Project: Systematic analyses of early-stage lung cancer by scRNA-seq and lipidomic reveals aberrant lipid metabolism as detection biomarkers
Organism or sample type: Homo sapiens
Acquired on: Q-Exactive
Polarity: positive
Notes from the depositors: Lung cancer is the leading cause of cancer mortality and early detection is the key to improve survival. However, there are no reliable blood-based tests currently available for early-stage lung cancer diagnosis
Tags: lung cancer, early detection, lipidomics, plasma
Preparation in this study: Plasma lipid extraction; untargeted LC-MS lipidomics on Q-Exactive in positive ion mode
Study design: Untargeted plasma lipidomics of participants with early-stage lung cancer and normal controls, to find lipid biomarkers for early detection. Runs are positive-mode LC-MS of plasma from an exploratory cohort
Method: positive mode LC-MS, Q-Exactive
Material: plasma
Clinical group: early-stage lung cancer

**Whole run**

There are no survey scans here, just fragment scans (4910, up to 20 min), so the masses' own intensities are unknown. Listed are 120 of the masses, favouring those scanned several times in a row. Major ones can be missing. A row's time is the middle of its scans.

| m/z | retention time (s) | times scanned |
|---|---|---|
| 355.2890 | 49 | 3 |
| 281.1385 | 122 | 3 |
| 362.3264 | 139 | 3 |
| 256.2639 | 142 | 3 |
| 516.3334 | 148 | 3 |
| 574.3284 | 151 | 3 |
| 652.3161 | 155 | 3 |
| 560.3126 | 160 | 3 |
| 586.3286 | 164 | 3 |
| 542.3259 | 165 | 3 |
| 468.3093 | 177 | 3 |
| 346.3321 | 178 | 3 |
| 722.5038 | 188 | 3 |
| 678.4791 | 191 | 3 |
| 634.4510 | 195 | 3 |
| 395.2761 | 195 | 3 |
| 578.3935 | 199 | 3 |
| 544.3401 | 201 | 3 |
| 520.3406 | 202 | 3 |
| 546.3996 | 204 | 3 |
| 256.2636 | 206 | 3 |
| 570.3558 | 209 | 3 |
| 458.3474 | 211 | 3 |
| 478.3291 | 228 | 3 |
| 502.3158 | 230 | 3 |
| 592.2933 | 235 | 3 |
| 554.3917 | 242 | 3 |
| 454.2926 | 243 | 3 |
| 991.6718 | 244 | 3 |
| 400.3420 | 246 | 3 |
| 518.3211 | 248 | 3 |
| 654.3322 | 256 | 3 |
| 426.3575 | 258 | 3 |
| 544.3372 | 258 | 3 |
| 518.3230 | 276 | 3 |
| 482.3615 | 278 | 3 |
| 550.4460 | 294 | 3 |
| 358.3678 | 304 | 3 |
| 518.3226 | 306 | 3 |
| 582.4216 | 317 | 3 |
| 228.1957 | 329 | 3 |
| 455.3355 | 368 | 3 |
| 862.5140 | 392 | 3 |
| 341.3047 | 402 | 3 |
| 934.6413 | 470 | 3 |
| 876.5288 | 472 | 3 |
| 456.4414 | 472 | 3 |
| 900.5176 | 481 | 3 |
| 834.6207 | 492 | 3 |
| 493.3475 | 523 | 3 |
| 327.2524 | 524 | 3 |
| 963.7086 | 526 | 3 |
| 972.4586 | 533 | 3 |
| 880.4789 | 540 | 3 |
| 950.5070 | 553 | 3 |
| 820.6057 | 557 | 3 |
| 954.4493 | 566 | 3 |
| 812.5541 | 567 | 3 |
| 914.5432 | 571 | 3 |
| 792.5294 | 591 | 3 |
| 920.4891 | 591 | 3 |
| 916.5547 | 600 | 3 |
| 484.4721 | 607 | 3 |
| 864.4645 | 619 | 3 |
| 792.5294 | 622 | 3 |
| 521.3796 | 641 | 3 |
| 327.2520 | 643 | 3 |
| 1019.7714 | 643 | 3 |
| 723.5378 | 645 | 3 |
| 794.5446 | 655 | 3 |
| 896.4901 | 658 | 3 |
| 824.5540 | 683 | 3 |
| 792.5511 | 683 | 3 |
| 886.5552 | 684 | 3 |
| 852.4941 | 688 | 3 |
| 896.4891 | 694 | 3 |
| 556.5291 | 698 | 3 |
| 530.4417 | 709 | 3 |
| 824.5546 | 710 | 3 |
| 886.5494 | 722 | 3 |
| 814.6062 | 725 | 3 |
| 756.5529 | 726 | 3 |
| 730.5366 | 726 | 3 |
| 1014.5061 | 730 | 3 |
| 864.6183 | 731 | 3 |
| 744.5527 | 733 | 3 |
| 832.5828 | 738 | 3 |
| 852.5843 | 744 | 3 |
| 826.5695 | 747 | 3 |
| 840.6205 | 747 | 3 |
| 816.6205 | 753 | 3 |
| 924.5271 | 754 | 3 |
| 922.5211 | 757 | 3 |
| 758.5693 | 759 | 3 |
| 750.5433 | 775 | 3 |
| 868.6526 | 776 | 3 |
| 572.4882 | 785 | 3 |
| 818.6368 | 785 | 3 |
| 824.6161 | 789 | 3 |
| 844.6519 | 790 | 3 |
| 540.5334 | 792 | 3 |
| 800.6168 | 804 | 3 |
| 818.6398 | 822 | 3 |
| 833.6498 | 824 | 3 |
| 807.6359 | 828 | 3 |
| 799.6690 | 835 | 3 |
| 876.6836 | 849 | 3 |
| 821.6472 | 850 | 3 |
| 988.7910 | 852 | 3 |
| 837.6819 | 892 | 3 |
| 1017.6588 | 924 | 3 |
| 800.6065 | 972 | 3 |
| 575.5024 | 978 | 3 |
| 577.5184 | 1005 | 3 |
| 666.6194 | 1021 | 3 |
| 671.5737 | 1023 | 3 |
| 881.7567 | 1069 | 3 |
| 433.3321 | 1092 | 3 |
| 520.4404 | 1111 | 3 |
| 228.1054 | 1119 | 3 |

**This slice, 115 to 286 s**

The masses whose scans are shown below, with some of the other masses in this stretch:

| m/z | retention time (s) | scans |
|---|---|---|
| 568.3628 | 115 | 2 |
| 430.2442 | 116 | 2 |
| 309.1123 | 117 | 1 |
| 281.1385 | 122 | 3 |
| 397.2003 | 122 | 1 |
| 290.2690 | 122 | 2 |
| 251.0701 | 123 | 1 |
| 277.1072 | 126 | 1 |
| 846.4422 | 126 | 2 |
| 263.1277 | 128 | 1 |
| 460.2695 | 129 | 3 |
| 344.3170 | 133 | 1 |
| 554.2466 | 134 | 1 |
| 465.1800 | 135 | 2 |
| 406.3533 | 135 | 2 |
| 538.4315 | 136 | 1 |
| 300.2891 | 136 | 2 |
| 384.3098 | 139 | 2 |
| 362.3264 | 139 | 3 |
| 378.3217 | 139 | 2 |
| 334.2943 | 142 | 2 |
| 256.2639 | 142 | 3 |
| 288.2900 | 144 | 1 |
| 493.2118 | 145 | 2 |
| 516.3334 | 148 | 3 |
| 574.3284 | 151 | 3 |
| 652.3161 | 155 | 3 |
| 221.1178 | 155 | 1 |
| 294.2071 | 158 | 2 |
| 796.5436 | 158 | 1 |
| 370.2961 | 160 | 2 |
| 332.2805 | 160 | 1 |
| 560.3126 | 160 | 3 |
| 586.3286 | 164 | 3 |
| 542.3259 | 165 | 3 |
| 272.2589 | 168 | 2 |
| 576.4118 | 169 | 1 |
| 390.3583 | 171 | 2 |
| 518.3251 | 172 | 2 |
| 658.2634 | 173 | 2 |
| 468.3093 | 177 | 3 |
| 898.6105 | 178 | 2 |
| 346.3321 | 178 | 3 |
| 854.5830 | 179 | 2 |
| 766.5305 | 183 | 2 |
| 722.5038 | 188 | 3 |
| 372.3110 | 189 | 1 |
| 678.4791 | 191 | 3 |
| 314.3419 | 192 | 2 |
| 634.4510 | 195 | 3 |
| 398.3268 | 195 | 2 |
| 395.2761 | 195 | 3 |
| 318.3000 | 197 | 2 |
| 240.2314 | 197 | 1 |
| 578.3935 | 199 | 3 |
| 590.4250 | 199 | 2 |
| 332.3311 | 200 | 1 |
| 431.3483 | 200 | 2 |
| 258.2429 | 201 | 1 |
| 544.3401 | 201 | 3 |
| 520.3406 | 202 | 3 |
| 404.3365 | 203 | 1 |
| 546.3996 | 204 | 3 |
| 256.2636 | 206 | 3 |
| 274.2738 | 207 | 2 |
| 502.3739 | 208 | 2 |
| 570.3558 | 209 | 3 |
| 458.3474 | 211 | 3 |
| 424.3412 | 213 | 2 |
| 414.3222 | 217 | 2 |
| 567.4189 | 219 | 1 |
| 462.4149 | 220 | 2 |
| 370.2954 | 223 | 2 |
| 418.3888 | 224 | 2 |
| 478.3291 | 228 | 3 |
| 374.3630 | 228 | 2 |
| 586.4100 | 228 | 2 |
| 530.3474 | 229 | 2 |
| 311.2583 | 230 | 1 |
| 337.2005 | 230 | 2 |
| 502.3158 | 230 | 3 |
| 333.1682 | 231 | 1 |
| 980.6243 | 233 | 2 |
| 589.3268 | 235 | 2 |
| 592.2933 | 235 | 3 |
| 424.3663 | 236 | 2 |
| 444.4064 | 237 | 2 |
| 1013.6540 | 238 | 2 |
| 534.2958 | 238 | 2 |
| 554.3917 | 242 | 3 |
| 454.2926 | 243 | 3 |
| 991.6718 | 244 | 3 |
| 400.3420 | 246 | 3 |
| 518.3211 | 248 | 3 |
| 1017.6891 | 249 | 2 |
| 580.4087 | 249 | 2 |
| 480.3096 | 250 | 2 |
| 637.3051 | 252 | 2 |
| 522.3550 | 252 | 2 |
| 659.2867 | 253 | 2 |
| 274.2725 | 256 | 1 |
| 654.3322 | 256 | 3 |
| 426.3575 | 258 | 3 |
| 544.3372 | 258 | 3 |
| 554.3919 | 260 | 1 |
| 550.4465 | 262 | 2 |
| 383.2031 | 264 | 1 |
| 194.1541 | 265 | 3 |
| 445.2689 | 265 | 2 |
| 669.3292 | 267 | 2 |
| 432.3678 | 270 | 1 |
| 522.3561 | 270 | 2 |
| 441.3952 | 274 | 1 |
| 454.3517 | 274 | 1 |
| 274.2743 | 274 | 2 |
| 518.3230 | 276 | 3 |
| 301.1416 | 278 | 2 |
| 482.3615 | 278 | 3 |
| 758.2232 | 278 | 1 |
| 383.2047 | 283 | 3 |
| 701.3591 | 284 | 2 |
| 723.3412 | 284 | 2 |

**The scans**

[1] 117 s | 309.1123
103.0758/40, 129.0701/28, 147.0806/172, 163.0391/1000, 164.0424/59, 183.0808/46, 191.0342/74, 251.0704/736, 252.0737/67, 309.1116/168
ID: Likely formula C19H16O4 ([M+H]+, ion C19H17O4+). Likely class: Coumarins and derivatives.
Assigned peaks: 309.1116: C19H17O4+ (precursor) | 251.0704: C16H11O3+ (C3H6O lost) | 191.0342: C10H7O4+ | 183.0808: C13H11O+ | 163.0391: C9H7O3+ | 147.0806: C10H11O+

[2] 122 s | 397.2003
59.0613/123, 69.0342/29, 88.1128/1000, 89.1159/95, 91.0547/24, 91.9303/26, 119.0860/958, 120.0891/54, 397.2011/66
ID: Composition C24H29O5+; not identified further. A better scan would help confirm this. Some main peaks are unassigned, so the spectrum may be mixed.

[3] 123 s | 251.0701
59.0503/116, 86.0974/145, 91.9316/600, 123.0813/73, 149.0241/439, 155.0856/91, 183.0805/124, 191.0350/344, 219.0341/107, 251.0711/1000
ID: By mass alone: 86.0974 C5H12N+, 59.0503 C3H7O+. Often a marker: 86.0974 (leucine or isoleucine immonium); isomers are possible.

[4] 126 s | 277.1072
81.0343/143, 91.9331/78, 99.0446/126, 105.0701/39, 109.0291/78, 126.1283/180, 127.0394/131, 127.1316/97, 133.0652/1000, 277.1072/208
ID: Composition C15H17O5+; not identified further.
Assigned peaks: 277.1072: C15H17O5+ (precursor) | 133.0652: C9H9O+ | 127.0394: C6H7O3+ | 109.0291: C6H5O2+ | 99.0446: C5H7O2+ | 81.0343: C5H5O+

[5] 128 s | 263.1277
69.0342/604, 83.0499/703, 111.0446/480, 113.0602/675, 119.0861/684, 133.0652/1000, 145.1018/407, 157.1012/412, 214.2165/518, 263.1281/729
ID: Composition C15H19O4+; not identified further.
Assigned peaks: 263.1281: C15H19O4+ (precursor) | 157.1012: C12H13+ | 145.1018: C11H13+ | 133.0652: C9H9O+ | 119.0861: C9H11+ | 113.0602: C6H9O2+ | 111.0446: C6H7O2+ | 83.0499: C5H7O+ | 69.0342: C4H5O+

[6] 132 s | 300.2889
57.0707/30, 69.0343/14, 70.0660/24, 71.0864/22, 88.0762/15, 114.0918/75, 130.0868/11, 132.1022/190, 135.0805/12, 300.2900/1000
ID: Composition C18H38NO2+; not identified further. Possibly formed in the source.
Assigned peaks: 300.2900: C18H38NO2+ (precursor) | 132.1022: C6H14NO2+ | 130.0868: C6H12NO2+ | 114.0918: C6H12NO+ | 88.0762: C4H10NO+ | 71.0864: C5H11+ | 70.0660: C4H8N+ | 69.0343: C4H5O+ | 57.0707: C4H9+

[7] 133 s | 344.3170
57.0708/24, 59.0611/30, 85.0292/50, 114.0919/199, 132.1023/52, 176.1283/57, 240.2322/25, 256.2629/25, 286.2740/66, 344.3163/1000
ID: Composition C20H42NO3+; not identified further. Possibly formed in the source.
Assigned peaks: 344.3163: C20H42NO3+ (precursor) | 286.2740: C17H36NO2+ (C3H6O lost) | 256.2629: C16H34NO+ (C4H8O2 lost) | 240.2322: C15H30NO+ | 176.1283: C8H18NO3+ | 132.1023: C6H14NO2+ | 114.0919: C6H12NO+ | 85.0292: C4H5O2+ | 57.0708: C4H9+

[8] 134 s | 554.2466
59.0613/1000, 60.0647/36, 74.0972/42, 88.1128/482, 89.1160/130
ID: By mass alone: 88.1128 C5H14N+, 59.0613 C2H7N2+.

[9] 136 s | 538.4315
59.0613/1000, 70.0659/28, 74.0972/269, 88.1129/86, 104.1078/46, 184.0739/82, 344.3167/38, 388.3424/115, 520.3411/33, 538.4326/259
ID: Best ion formula, uncertain: C28H60NO8+. Some main peaks are unassigned, so the spectrum may be mixed.

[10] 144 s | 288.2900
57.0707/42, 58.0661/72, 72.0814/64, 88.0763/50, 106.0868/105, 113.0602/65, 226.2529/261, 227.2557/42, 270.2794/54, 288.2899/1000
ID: Likely formula C17H37NO2 ([M+H]+, ion C17H38NO2+).
Assigned peaks: 288.2899: C17H38NO2+ (precursor) | 270.2794: C17H36NO+ (H2O lost) | 226.2529: C15H32N+ (C2H6O2 lost) | 106.0868: C4H12NO2+ | 88.0763: C4H10NO+ | 72.0814: C4H10N+ | 58.0661: C3H8N+ | 57.0707: C4H9+

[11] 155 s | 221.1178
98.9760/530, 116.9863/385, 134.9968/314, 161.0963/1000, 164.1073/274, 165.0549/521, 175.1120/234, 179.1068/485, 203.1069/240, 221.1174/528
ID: Composition C13H17O3+; not identified further.
Assigned peaks: 221.1174: C13H17O3+ (precursor) | 203.1069: C13H15O2+ (H2O lost) | 179.1068: C11H15O2+ (C2H2O lost) | 175.1120: C12H15O+ (CH2O2 lost) | 165.0549: C9H9O3+ (C4H8 lost) | 161.0963: C11H13O+ (C2H4O2 lost)

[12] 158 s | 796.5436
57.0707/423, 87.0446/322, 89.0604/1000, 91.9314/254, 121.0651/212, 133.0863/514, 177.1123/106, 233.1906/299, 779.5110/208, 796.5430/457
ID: Likely formula C40H74O14 ([M+NH4]+, ion C40H78NO14+). Likely class: Benzene and substituted derivatives.
Structure candidates for C40H74O14 [M+NH4]+, most likely first: Triton X-100.13, CC(C)(C)CC(C)(C)c1ccc(OCCOCCOCCOCCOCCOCCOCCOCCOCCOCCOCCOCCOCCO)cc1 0.48 | CCCCCCCCc1ccc(OCCOCCOCCOCCOCCOCCOCCOCCOCCOCCOCCOCCOCCO)cc1 0.15 | not listed 0.37
Assigned peaks: 796.5430: C40H78NO14+ (precursor) | 233.1906: C16H25O+ | 177.1123: C8H17O4+ | 133.0863: C6H13O3+ | 121.0651: C8H9O+ | 89.0604: C4H9O2+ | 87.0446: C4H7O2+ | 57.0707: C4H9+

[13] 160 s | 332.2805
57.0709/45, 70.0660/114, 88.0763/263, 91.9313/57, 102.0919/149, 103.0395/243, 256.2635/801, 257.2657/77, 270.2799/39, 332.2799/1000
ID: Best ion formula, uncertain: C18H38NO4+.
Assigned peaks: 332.2799: C18H38NO4+ (precursor) | 270.2799: C17H36NO+ (CH2O3 lost) | 256.2635: C16H34NO+ (C2H4O3 lost) | 103.0395: C4H7O3+ | 102.0919: C5H12NO+ | 88.0763: C4H10NO+ | 70.0660: C4H8N+ | 57.0709: C4H9+

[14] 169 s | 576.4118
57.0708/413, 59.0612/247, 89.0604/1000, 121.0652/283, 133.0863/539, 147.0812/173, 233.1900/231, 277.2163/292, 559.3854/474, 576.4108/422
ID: Composition C30H58NO9+; not identified further.
Assigned peaks: 576.4108: C30H58NO9+ (precursor) | 559.3854: C30H55O9+ (NH3 lost) | 277.2163: C18H29O2+ | 233.1900: C16H25O+ | 147.0812: C10H11O+ | 133.0863: C6H13O3+ | 121.0652: C8H9O+ | 89.0604: C4H9O2+ | 57.0708: C4H9+

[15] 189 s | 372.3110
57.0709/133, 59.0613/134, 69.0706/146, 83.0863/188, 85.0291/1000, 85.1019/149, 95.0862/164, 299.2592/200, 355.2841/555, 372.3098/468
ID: Composition C21H42NO4+; not identified further. Likely class: Fatty Acyls.
Assigned peaks: 372.3098: C21H42NO4+ (precursor) | 355.2841: C21H39O4+ (NH3 lost) | 299.2592: C18H35O3+ (C3H7NO lost) | 95.0862: C7H11+ | 85.1019: C6H13+ | 85.0291: C4H5O2+ | 83.0863: C6H11+ | 69.0706: C5H9+ | 57.0709: C4H9+

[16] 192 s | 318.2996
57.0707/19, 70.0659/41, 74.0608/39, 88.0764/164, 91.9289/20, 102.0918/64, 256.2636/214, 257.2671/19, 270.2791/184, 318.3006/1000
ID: Composition C18H40NO3+; not identified further. Likely class: Organonitrogen compounds.
Structure candidates for C18H39NO3 [M+H]+, most likely first: N,N-bis(2-hydroxyethyl)tetradecan-1-amine oxide, CCCCCCCCCCCCCC[N+]([O-])(CCO)CCO 0.26 | not listed 0.74
Assigned peaks: 318.3006: C18H40NO3+ (precursor) | 270.2791: C17H36NO+ (CH4O2 lost) | 256.2636: C16H34NO+ (C2H6O2 lost) | 102.0918: C5H12NO+ | 88.0764: C4H10NO+ | 74.0608: C3H8NO+ | 70.0659: C4H8N+ | 57.0707: C4H9+

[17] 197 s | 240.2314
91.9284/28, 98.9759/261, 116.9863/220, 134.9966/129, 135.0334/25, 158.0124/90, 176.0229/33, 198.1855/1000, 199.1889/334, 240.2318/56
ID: Best ion formula, uncertain: C15H30NO+.
Assigned peaks: 240.2318: C15H30NO+ (precursor) | 198.1855: C12H24NO+ (C3H6 lost)

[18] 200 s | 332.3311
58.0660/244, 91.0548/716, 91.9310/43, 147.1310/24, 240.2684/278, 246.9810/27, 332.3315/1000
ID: Benzyl-dimethyl-tetradecylammonium, CCCCCCCCCCCCCC[N+](C)(C)Cc1ccccc1 or a close isomer (C23H42N, [M]+). Likely class: Benzene and substituted derivatives.
Assigned peaks: 332.3315: C23H42N+ (precursor) | 240.2684: C16H34N+ (C7H8 lost) | 91.0548: C7H7+ | 58.0660: C3H8N+

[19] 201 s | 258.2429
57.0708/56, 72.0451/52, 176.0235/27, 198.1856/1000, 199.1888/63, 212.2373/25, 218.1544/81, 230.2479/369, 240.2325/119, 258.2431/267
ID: Likely formula C15H31NO2 ([M+H]+, ion C15H32NO2+).
Assigned peaks: 258.2431: C15H32NO2+ (precursor) | 240.2325: C15H30NO+ (H2O lost) | 230.2479: C14H32NO+ (CO lost) | 198.1856: C12H24NO+ (C3H8O lost) | 72.0451: C3H6NO+ | 57.0708: C4H9+

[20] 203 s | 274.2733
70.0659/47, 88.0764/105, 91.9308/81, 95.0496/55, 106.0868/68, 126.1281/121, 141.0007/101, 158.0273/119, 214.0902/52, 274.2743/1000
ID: Composition C16H36NO2+; not identified further. Likely class: Fatty Acyls.

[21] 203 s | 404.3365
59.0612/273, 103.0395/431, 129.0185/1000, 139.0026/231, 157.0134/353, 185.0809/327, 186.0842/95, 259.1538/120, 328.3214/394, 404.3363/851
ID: Best ion formula, uncertain: C22H46NO5+. This ion alone may not settle the call.
Assigned peaks: 404.3363: C22H46NO5+ (precursor) | 328.3214: C20H42NO2+ (C2H4O3 lost) | 185.0809: C9H13O4+ | 129.0185: C5H5O4+ | 103.0395: C4H7O3+

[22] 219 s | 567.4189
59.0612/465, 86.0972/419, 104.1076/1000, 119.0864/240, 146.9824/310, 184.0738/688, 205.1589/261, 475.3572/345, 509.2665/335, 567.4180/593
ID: By mass alone: 119.0864 C9H11+, 104.1076 C5H14NO+, 86.0972 C5H12N+, 59.0612 C2H7N2+. Often a marker: 104.1076 (choline); isomers are possible.

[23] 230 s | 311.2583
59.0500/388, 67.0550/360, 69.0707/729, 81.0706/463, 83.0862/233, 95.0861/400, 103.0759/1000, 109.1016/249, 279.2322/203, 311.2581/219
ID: Composition C19H35O3+; not identified further.
Assigned peaks: 311.2581: C19H35O3+ (precursor) | 279.2322: C18H31O2+ (CH4O lost) | 109.1016: C8H13+ | 103.0759: C5H11O2+ | 95.0861: C7H11+ | 83.0862: C6H11+ | 81.0706: C6H9+ | 69.0707: C5H9+ | 67.0550: C5H7+ | 59.0500: C3H7O+

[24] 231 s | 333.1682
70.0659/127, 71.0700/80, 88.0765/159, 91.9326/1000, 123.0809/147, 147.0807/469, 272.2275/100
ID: By mass alone: 88.0765 C4H10NO+, 70.0659 C4H8N+.

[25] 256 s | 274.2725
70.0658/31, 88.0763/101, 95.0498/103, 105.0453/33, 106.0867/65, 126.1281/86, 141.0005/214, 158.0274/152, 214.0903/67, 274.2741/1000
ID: Composition C16H36NO2+; not identified further.

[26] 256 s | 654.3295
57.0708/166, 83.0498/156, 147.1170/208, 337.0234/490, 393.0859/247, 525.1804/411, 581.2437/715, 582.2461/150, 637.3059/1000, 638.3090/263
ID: Tentatively CC(C)(C)c1ccc(OP2(=O)OCC3(CO2)COP(=O)(Oc2ccc(C(C)(C)C)cc2C(C)(C)C)OC3)c(C(C)(C)C)c1 (C33H50O8P2, [M+NH4]+). Likely class: Organic phosphoric acids and derivatives.
Structure candidates for C33H50O8P2 [M+NH4]+, most likely first: CC(C)(C)c1ccc(OP2(=O)OCC3(CO2)COP(=O)(Oc2ccc(C(C)(C)C)cc2C(C)(C)C)OC3)c(C(C)(C)C)c1 0.64 | not listed 0.36
Assigned peaks: 637.3059: C33H51O8P2+ (NH3 lost) | 581.2437: C29H43O8P2+ (C4H11N lost) | 525.1804: C25H35O8P2+ | 393.0859: C15H23O8P2+ | 147.1170: C11H15+ | 83.0498: C5H7O+ | 57.0708: C4H9+

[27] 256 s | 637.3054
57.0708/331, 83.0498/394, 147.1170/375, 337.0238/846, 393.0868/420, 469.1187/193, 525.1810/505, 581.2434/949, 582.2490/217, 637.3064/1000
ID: Elutes with scan 26, and the two masses fit one molecule, C33H50O8P2, as [M+NH4]+ there and [M+H]+ here. The ion is then C33H51O8P2+.
Assigned peaks: 637.3064: C33H51O8P2+ (precursor) | 581.2434: C29H43O8P2+ (C4H8 lost) | 525.1810: C25H35O8P2+ | 469.1187: C21H27O8P2+ | 393.0868: C15H23O8P2+ | 147.1170: C11H15+ | 83.0498: C5H7O+ | 57.0708: C4H9+

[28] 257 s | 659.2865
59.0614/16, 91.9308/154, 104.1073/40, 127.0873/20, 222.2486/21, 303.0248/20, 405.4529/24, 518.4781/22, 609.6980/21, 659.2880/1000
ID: Comes out with scan 26, and together they fit one molecule, C33H50O8P2, as [M+NH4]+ there and [M+Na]+ here. The ion is then C33H50NaO8P2+.

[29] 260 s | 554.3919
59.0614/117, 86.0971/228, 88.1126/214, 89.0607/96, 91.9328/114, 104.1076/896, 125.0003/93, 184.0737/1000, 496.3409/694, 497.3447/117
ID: Likely formula C26H53N2O7P ([M+NH4]+, ion C26H57N3O7P+).
Assigned peaks: 496.3409: C24H51NO7P+ (C2H6N2 lost) | 125.0003: C2H6O4P+ | 104.1076: C5H14NO+ | 88.1126: C5H14N+ | 86.0971: C5H12N+ | 59.0614: C2H7N2+

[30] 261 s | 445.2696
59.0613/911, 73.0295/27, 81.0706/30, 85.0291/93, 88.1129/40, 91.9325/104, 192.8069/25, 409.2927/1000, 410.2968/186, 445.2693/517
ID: Mass differences fit HCl to 409.2927. By mass alone: 85.0291 C4H5O2+, 59.0613 C2H7N2+.

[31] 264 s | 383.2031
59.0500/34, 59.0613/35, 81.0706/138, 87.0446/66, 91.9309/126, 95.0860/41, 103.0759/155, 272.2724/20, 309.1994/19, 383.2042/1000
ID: Likely Tributyl citrate, CCCCOC(=O)CC(O)(CC(=O)OCCCC)C(=O)OCCCC (C18H32O7, [M+Na]+). Likely class: Carboxylic acids and derivatives. This ion alone may not settle the call.
Assigned peaks: 383.2042: C18H32NaO7+ (precursor) | 103.0759: C5H11O2+ | 95.0860: C7H11+ | 87.0446: C4H7O2+ | 81.0706: C6H9+ | 59.0500: C3H7O+

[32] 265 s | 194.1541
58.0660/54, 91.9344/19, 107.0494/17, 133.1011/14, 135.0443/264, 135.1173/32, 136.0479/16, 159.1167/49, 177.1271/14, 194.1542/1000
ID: Likely formula C12H19NO ([M+H]+, ion C12H20NO+).

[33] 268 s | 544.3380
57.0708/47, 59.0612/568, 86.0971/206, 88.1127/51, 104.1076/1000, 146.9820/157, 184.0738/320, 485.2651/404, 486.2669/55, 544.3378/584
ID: Likely formula C26H52NO7P ([M+Na]+, ion C26H52NNaO7P+). Likely class: Glycerophospholipids.
Assigned peaks: 544.3378: C26H52NNaO7P+ (precursor) | 485.2651: C23H43NaO7P+ (C3H9N lost) | 146.9820: C2H5NaO4P+ | 104.1076: C5H14NO+ | 88.1127: C5H14N+ | 86.0971: C5H12N+ | 57.0708: C4H9+

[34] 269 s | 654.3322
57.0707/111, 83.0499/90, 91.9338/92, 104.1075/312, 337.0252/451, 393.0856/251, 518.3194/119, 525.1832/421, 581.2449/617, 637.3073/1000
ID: Best ion formula, uncertain: C33H54NO8P2+.
Assigned peaks: 637.3073: C33H51O8P2+ (NH3 lost) | 581.2449: C29H43O8P2+ (C4H11N lost) | 525.1832: C25H35O8P2+ | 518.3194: C26H50NO5P2+ | 393.0856: C15H23O8P2+ | 83.0499: C5H7O+ | 57.0707: C4H9+

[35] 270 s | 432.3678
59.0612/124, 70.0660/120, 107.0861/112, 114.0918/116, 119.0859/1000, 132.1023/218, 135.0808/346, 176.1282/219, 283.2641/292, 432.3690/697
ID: Likely formula C24H49NO5 ([M+H]+, ion C24H50NO5+).
Structure candidates for C24H49NO5 [M+H]+, most likely first: CCCCCCCCCCCCCCCC(=O)OCCN(CCO)CCOCCO (in silico) 0.13 | CCCCCCCCCCCCCCCC(=O)OCCOCCN(CCO)CCO (in silico) 0.04 | not listed 0.83
Assigned peaks: 432.3690: C24H50NO5+ (precursor) | 283.2641: C18H35O2+ | 176.1282: C8H18NO3+ | 135.0808: C9H11O+ | 132.1023: C6H14NO2+ | 119.0859: C9H11+ | 114.0918: C6H12NO+ | 107.0861: C8H11+ | 70.0660: C4H8N+

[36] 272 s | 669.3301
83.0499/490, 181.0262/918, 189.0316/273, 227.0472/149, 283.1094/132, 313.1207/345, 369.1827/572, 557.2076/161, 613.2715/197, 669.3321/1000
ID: Likely formula C34H54O9P2 ([M+H]+, ion C34H55O9P2+).
Structure candidates for C34H54O9P2 [M+H]+, most likely first: COP(=O)(OCC1(CO)COP(=O)(Oc2ccc(C(C)(C)C)cc2C(C)(C)C)OC1)Oc1ccc(C(C)(C)C)cc1C(C)(C)C (in silico) 0.19 | not listed 0.81
Assigned peaks: 669.3321: C34H55O9P2+ (precursor) | 613.2715: C30H47O9P2+ (C4H8 lost) | 557.2076: C26H39O9P2+ | 369.1827: C19H30O5P+ | 313.1207: C15H22O5P+ | 283.1094: C14H20O4P+ | 227.0472: C10H12O4P+ | 189.0316: C7H10O4P+ | 181.0262: C5H10O5P+ | 83.0499: C5H7O+

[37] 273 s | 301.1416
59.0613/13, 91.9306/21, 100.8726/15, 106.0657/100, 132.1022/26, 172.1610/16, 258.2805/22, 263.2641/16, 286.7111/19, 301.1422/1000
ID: By mass alone: 106.0657 C7H8N+, 59.0613 C2H7N2+.

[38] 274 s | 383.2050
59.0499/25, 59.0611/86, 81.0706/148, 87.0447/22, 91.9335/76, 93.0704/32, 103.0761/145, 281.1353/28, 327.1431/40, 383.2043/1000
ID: Best ion formula, uncertain: C18H32NaO7+. This ion alone may not settle the call.
Assigned peaks: 383.2043: C18H32NaO7+ (precursor) | 327.1431: C14H24NaO7+ (C4H8 lost) | 281.1353: C13H22NaO5+ | 103.0761: C5H11O2+ | 93.0704: C7H9+ | 87.0447: C4H7O2+ | 81.0706: C6H9+ | 59.0499: C3H7O+

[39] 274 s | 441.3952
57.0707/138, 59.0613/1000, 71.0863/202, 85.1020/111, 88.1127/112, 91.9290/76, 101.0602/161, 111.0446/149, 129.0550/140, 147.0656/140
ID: Likely formula C27H52O4 ([M+H]+, ion C27H53O4+). Some main peaks are unassigned, so the spectrum may be mixed.

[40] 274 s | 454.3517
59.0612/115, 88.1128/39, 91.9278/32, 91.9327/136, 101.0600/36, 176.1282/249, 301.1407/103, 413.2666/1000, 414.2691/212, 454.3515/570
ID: Appears at about the same time as scan 35, and the two masses fit one molecule, C24H49NO5, as [M+H]+ there and [M+Na]+ here. From this scan alone: Best ion formula, uncertain: C26H48NO5+. This ion alone may not settle the call. Some main peaks are unassigned, so the spectrum may be mixed.

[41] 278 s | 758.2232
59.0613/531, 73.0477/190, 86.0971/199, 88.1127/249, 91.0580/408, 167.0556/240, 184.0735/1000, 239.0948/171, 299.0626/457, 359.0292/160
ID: Likely siloxane background ion.

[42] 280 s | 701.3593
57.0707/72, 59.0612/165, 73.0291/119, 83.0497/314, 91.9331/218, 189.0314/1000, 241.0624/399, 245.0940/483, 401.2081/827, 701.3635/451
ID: Best ion formula, uncertain: C35H59O10P2+.
Structure candidates for C35H58O10P2 [M+H]+, most likely first: COP(=O)(OCC(CO)(CO)COP(=O)(OC)Oc1ccc(C(C)(C)C)cc1C(C)(C)C)Oc1ccc(C(C)(C)C)cc1C(C)(C)C (in silico) 0.14 | not listed 0.86
Assigned peaks: 701.3635: C35H59O10P2+ (precursor) | 401.2081: C20H34O6P+ | 245.0940: C11H18O4P+ | 241.0624: C11H14O4P+ | 189.0314: C7H10O4P+ | 83.0497: C5H7O+ | 73.0291: C3H5O2+ | 57.0707: C4H9+

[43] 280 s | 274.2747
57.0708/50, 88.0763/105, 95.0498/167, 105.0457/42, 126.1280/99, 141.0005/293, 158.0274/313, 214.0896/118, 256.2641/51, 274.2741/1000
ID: Composition C16H36NO2+; not identified further.

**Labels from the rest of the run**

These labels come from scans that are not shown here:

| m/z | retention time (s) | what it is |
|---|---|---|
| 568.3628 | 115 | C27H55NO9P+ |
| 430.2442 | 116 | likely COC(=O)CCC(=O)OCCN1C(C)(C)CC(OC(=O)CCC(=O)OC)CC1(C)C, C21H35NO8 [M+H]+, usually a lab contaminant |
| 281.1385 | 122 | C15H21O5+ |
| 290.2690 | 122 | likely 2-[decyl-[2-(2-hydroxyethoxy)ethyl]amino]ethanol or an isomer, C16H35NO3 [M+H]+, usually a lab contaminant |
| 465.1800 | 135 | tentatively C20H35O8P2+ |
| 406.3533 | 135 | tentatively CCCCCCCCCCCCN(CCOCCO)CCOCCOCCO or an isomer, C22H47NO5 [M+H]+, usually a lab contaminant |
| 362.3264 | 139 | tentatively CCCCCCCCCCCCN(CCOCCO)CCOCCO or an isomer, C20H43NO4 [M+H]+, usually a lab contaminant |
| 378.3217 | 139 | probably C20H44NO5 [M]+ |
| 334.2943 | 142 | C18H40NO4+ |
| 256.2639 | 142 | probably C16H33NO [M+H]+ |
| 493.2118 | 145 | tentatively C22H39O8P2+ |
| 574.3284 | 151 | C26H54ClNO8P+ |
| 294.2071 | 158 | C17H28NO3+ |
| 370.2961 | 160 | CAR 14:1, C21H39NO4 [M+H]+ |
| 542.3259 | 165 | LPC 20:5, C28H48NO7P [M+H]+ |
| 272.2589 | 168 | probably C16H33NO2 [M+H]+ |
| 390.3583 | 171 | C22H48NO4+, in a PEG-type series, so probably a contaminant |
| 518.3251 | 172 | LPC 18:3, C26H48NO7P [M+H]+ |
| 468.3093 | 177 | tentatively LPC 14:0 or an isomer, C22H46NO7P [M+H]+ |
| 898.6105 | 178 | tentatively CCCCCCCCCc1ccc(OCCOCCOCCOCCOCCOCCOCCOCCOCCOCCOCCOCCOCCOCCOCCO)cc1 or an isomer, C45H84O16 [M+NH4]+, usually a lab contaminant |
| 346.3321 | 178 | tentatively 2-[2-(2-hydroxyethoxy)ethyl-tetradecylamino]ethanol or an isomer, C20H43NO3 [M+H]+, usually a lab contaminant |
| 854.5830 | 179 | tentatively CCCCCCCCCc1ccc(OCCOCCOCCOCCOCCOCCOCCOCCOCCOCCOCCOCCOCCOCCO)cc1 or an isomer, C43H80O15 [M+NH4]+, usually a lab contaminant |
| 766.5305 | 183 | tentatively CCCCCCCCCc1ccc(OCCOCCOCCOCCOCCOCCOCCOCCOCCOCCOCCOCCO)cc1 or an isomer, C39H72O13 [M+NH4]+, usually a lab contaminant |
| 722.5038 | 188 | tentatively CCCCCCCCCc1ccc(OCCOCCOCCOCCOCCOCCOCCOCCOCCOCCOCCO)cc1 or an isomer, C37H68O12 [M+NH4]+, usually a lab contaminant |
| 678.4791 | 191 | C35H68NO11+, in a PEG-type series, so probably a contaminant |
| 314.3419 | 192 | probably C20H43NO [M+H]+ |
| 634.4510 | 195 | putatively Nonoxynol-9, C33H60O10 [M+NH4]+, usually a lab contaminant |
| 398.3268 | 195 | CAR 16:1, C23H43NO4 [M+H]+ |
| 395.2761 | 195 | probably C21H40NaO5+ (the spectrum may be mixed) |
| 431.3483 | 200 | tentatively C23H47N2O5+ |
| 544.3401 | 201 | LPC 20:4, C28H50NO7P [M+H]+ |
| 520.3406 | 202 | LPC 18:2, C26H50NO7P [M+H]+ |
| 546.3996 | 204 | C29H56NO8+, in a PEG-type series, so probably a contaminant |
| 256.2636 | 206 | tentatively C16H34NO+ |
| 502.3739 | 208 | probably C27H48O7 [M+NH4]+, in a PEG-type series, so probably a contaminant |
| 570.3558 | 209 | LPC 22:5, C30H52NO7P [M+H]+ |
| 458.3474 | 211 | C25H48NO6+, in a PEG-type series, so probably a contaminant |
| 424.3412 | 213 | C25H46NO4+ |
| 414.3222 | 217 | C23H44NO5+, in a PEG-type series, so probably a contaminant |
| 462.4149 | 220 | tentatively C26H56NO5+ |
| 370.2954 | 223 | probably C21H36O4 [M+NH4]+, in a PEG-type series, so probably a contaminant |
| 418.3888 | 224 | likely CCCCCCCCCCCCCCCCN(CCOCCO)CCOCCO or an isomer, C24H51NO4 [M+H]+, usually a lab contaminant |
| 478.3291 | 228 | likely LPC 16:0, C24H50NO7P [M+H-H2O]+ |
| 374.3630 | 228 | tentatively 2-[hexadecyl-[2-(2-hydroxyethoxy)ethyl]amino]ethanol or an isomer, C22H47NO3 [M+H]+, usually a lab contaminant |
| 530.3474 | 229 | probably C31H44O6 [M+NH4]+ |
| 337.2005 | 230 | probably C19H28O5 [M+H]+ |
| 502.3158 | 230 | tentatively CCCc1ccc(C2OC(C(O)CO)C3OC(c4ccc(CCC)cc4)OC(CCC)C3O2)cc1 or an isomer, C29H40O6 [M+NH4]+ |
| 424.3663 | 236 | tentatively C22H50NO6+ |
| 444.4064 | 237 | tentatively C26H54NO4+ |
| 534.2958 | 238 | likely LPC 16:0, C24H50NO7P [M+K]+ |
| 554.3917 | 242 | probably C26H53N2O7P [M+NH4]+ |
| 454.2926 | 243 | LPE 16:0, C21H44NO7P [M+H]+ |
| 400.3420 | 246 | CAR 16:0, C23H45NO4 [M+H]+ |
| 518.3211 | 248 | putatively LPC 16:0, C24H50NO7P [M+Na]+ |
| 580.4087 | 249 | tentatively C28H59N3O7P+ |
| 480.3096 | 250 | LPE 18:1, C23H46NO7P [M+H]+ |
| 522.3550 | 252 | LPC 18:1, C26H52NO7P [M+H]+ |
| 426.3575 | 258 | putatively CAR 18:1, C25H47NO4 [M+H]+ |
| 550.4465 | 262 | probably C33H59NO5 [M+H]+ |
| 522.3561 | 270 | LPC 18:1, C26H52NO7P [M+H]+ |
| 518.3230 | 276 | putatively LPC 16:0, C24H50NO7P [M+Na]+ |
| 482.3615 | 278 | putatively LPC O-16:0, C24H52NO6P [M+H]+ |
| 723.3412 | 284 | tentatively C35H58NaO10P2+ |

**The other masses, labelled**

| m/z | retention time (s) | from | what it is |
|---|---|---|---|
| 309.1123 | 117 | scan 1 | probably C19H16O4 [M+H]+ |
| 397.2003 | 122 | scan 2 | probably C24H29O5+ (the spectrum may be mixed) |
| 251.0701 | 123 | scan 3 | unknown |
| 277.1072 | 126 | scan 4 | C15H17O5+ |
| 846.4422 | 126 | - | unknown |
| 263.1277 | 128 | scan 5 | C15H19O4+ |
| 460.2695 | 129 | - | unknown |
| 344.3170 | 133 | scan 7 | C20H42NO3+ |
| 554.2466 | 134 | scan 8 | unknown |
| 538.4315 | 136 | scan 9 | tentatively C28H60NO8+ (the spectrum may be mixed) |
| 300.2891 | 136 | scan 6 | C18H38NO2+ |
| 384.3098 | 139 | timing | probably [M+Na]+ of the molecule that gives 362.3264 (tentatively CCCCCCCCCCCCN(CCOCCO)CCOCCO or an isomer), usually a lab contaminant |
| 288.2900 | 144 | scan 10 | probably C17H37NO2 [M+H]+ |
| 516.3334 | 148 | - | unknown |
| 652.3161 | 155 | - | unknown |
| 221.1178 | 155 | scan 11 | C13H17O3+ |
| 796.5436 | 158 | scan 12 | probably C40H74O14 [M+NH4]+ |
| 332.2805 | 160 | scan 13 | tentatively C18H38NO4+ |
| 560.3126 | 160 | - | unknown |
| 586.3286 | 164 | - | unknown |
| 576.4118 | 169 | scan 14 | C30H58NO9+ |
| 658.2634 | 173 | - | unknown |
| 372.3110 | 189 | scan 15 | C21H42NO4+ |
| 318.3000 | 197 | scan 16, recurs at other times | C18H40NO3+ (perhaps background, or a peak's tail) |
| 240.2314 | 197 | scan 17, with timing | probably [M+H-H2O]+ of the molecule that gives 258.2429 (C15H31NO2) |
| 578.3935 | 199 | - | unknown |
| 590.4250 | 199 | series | probably a PEG-type polymer or detergent, one of a series with steps of C2H4O |
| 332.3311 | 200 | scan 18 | Benzyl-dimethyl-tetradecylammonium or an isomer, C23H42N [M]+, usually a lab contaminant |
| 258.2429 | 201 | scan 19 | probably C15H31NO2 [M+H]+ |
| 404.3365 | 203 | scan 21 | tentatively C22H46NO5+ |
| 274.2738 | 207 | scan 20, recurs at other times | C16H36NO2+ (perhaps background, or a peak's tail) |
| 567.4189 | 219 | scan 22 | unknown |
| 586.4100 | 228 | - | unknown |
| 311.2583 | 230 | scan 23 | C19H35O3+ |
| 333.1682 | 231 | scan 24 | unknown |
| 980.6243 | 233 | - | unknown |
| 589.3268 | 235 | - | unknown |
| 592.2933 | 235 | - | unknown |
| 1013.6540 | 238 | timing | probably [2M+Na]+ of the molecule that gives 534.2958 (likely LPC 16:0) |
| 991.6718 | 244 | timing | probably [2M+H]+ of the molecule that gives 518.3211 (putatively LPC 16:0) |
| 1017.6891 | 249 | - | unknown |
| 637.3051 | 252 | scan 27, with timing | probably [M+H]+ of the molecule that gives 654.3322 (C33H50O8P2), usually a lab contaminant |
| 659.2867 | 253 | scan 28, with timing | probably [M+Na]+ of the molecule that gives 654.3322 (C33H50O8P2), usually a lab contaminant |
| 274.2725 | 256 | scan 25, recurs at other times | probably C16H36NO2+ (perhaps background, or a peak's tail) |
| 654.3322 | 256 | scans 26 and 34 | tentatively CC(C)(C)c1ccc(OP2(=O)OCC3(CO2)COP(=O)(Oc2ccc(C(C)(C)C)cc2C(C)(C)C)OC3)c(C(C)(C)C)c1, C33H50O8P2 [M+NH4]+, usually a lab contaminant |
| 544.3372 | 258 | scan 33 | probably C26H52NO7P [M+Na]+ |
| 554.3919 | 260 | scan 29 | probably C26H53N2O7P [M+NH4]+ |
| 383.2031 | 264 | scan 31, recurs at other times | likely Tributyl citrate, C18H32O7 [M+Na]+, usually a lab contaminant (perhaps background, or a peak's tail) |
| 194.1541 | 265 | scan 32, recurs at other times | probably C12H19NO [M+H]+ (perhaps background, or a peak's tail) |
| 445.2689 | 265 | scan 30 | unknown |
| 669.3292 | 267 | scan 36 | probably C34H54O9P2 [M+H]+ |
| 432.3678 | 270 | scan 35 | probably C24H49NO5 [M+H]+ |
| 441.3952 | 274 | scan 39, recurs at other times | probably C27H52O4 [M+H]+ (the spectrum may be mixed) (perhaps background, or a peak's tail) |
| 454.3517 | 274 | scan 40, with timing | tentatively C26H48NO5+ (the spectrum may be mixed), though it may just be [M+Na]+ of the molecule that gives 432.3678 (C24H49NO5) |
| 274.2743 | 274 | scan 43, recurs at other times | probably C16H36NO2+ (perhaps background, or a peak's tail) |
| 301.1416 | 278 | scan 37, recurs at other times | unknown (perhaps background, or a peak's tail) |
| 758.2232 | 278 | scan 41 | probably a siloxane background ion |
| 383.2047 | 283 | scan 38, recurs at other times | tentatively C18H32NaO7+ (perhaps background, or a peak's tail) |
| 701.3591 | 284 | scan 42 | tentatively C35H59O10P2+ |

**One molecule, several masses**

- At 139 s, 2 masses probably come from one molecule, tentatively CCCCCCCCCCCCN(CCOCCO)CCOCCO or an isomer (C20H43NO4), usually a lab contaminant: 362.3264 [M+H]+ and 384.3098 [M+Na]+.
- At 201 s, 2 masses probably come from one molecule, C15H31NO2: 258.2429 [M+H]+ and 240.2314 [M+H-H2O]+.
- At 238 s, 2 masses probably come from one molecule, likely LPC 16:0 (C24H50NO7P): 534.2958 [M+K]+ and 1013.6540 [2M+Na]+.
- At 248 s, 2 masses probably come from one molecule, putatively LPC 16:0 (C24H50NO7P): 518.3211 [M+Na]+ and 991.6718 [2M+H]+.
- At 256 s, 3 masses probably come from one molecule, tentatively CC(C)(C)c1ccc(OP2(=O)OCC3(CO2)COP(=O)(Oc2ccc(C(C)(C)C)cc2C(C)(C)C)OC3)c(C(C)(C)C)c1 (C33H50O8P2), usually a lab contaminant: 654.3322 [M+NH4]+, 637.3051 [M+H]+ and 659.2867 [M+Na]+.